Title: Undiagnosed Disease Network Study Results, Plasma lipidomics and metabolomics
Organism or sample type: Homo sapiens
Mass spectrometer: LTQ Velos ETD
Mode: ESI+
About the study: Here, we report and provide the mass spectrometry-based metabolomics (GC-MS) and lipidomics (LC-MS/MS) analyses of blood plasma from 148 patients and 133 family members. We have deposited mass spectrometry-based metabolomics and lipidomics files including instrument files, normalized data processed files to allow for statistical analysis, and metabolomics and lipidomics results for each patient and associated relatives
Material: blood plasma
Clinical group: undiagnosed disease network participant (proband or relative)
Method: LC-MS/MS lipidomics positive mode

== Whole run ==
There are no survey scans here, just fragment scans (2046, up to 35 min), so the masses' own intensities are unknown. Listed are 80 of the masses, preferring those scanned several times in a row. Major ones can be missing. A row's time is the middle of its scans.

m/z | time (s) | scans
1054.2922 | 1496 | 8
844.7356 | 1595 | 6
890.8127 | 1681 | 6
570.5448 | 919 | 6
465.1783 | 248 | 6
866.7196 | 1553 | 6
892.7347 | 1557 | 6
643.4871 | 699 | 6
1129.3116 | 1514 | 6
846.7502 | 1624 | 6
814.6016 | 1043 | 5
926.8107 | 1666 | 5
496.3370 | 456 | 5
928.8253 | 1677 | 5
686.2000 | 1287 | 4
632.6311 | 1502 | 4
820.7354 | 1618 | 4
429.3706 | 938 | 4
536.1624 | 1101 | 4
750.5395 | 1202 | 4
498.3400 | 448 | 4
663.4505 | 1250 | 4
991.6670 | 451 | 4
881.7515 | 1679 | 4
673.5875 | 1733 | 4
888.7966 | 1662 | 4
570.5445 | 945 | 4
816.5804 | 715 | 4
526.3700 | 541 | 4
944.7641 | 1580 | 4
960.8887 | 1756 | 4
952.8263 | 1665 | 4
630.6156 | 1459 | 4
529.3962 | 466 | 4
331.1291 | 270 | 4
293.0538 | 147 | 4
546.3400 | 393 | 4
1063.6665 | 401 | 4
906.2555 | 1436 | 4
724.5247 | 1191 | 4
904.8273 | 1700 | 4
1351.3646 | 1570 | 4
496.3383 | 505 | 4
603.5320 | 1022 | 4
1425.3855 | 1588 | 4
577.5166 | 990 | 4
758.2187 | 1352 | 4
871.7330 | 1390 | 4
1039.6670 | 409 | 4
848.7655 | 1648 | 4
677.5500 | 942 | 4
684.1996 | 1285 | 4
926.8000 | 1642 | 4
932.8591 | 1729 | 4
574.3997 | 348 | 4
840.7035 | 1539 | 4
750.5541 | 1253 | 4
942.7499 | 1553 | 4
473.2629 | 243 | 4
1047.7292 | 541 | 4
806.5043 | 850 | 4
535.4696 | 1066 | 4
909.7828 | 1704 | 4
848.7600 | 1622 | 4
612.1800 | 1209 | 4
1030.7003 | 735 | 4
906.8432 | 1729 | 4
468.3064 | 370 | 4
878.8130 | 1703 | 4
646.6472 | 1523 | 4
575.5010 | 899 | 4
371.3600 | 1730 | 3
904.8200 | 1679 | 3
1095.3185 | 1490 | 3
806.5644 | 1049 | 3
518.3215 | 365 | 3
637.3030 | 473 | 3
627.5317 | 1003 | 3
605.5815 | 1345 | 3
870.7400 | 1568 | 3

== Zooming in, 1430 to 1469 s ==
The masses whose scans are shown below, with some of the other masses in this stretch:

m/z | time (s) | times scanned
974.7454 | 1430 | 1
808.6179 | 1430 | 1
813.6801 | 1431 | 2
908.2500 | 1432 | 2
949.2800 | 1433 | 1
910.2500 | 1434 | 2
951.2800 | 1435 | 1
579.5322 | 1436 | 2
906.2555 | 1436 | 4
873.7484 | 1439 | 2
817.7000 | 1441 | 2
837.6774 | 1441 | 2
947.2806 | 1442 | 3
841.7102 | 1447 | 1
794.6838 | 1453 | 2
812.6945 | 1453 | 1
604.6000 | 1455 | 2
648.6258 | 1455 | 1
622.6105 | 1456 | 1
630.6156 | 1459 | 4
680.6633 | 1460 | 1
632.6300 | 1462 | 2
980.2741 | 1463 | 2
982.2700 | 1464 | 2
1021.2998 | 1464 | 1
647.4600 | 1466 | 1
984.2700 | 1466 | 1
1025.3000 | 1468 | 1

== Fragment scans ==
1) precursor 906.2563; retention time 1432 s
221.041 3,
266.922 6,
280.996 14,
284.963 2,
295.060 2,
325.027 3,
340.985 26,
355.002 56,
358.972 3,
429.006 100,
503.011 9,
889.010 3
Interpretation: Reads as siloxane background ion. This scan alone may not settle the call.

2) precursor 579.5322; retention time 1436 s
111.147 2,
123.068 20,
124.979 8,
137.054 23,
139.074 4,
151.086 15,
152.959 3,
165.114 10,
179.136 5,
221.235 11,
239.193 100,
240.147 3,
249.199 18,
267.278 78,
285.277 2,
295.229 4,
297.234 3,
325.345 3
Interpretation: Composition C37H71O4+; not identified further. This scan alone may not settle the call.

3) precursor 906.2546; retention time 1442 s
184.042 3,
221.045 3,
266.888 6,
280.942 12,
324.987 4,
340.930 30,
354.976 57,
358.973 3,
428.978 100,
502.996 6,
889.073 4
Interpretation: Reads as siloxane background ion. This scan alone may not settle the call.

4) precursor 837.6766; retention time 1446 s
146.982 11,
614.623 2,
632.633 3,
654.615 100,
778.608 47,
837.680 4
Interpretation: Likely the lipid SM 42:1;O2 (C47H95N2O6P, [M+Na]+).
Peak assignments:
- 146.982 C2H5NaO4P+
- 778.608 C44H86NNaO6P+
- 837.680 C47H95N2NaO6P+ precursor

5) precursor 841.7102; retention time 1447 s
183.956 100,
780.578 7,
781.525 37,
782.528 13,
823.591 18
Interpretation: Tentative composition C49H98N2O6P+. This scan alone may not settle the call.

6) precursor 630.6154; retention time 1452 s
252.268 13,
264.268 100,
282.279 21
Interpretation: Tentatively the lipid Cer 42:2;O2 (C42H81NO3, [M+H-H2O]+).
Peak assignments:
- 252.268 C17H34N+
- 264.268 C18H34N+
- 282.279 C18H36NO+

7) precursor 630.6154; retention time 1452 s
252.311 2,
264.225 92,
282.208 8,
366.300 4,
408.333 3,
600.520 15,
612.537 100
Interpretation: Composition C42H80NO2+; not identified further. This scan alone may not settle the call. Some main peaks are unassigned, so the spectrum may be mixed.

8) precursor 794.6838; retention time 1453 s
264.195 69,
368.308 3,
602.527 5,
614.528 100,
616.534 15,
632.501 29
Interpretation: Composition C48H92NO7+; not identified further. This scan alone may not settle the call. Some main peaks are unassigned, so the spectrum may be mixed.

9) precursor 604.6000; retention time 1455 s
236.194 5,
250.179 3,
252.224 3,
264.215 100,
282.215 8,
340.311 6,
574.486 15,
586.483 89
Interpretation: Composition C40H78NO2+; not identified further. This scan alone may not settle the call. Some main peaks are unassigned, so the spectrum may be mixed.

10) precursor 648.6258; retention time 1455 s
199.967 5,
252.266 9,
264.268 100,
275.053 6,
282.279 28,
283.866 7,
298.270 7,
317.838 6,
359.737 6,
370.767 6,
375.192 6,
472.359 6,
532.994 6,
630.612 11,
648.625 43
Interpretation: Cer 18:1;O2/24:1, C42H81NO3, [M+H]+; ceramide by its class-specific fragments.
Peak assignments:
- 264.268 C18H34N+
- 282.279 C18H36NO+
- 648.625 C42H82NO3+ precursor

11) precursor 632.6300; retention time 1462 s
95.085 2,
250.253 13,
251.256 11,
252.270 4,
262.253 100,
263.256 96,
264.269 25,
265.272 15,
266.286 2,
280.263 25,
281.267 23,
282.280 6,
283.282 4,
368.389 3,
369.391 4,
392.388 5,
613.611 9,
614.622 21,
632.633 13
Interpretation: Likely the lipid Cer 42:1;O2 (C42H83NO3, [M+H-H2O]+). This scan alone may not settle the call.
Peak assignments:
- 250.253 C17H32N+
- 262.253 C18H32N+
- 264.269 C18H34N+
- 280.263 C18H34NO+
- 282.280 C18H36NO+
- 392.388 C26H50NO+
- 614.622 C42H80NO+
- 632.633 C42H82NO2+ precursor

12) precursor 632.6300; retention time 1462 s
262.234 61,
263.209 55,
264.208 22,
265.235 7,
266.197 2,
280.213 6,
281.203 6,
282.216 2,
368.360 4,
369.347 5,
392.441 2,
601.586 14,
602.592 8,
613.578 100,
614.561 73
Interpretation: Composition C42H82NO2+; not identified further. This scan alone may not settle the call. Some main peaks are unassigned, so the spectrum may be mixed.

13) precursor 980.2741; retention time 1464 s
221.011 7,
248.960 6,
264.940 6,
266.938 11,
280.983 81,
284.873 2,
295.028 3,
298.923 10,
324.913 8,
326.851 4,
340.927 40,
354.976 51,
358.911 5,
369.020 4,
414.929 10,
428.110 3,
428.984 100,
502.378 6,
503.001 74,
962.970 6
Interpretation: Reads as siloxane background ion. This scan alone may not settle the call.

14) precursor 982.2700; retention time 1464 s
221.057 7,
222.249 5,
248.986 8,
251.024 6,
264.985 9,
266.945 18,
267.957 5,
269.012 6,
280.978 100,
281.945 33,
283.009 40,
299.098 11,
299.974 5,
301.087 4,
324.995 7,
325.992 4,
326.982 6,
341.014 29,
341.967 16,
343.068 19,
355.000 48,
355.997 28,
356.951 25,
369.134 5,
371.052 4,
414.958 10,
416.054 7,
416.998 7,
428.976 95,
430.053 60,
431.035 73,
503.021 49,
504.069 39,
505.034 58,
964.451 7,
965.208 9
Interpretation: Reads as siloxane background ion. This scan alone may not settle the call.

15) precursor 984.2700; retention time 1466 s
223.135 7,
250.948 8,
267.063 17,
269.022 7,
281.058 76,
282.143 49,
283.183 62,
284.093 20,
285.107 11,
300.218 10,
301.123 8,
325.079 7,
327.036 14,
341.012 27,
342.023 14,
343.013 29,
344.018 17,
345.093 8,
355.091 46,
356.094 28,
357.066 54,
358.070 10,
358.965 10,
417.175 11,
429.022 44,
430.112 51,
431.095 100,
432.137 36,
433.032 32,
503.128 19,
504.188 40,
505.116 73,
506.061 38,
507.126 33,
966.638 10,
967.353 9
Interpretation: Reads as siloxane background ion. This scan alone may not settle the call.

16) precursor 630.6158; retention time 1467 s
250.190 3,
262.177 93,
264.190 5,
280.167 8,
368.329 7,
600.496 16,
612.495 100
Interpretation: Composition C42H80NO2+; not identified further. This scan alone may not settle the call. Some main peaks are unassigned, so the spectrum may be mixed.

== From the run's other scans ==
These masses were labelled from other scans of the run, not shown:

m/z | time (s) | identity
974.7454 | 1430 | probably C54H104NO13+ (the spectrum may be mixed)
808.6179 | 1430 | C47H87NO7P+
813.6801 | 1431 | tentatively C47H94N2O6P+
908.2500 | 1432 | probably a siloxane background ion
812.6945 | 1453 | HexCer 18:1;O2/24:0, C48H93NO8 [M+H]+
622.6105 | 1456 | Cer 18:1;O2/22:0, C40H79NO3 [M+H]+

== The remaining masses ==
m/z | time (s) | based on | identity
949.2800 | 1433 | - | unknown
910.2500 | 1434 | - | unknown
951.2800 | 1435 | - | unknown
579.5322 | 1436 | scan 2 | probably C37H71O4+
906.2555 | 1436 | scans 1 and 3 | probably a siloxane background ion
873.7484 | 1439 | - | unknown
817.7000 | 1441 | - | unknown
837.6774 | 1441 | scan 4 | likely SM 42:1;O2, C47H95N2O6P [M+Na]+
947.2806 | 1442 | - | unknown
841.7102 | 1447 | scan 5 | tentatively C49H98N2O6P+
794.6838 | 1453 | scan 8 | probably C48H92NO7+ (the spectrum may be mixed)
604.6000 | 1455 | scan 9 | probably C40H78NO2+ (the spectrum may be mixed)
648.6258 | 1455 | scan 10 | Cer 18:1;O2/24:1, C42H81NO3 [M+H]+
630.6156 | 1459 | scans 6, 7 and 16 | tentatively Cer 42:2;O2, C42H81NO3 [M+H-H2O]+
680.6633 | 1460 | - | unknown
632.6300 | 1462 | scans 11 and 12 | likely Cer 42:1;O2, C42H83NO3 [M+H-H2O]+
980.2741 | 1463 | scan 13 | probably a siloxane background ion
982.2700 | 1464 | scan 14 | probably a siloxane background ion
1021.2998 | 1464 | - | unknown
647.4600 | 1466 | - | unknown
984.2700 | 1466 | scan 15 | probably a siloxane background ion
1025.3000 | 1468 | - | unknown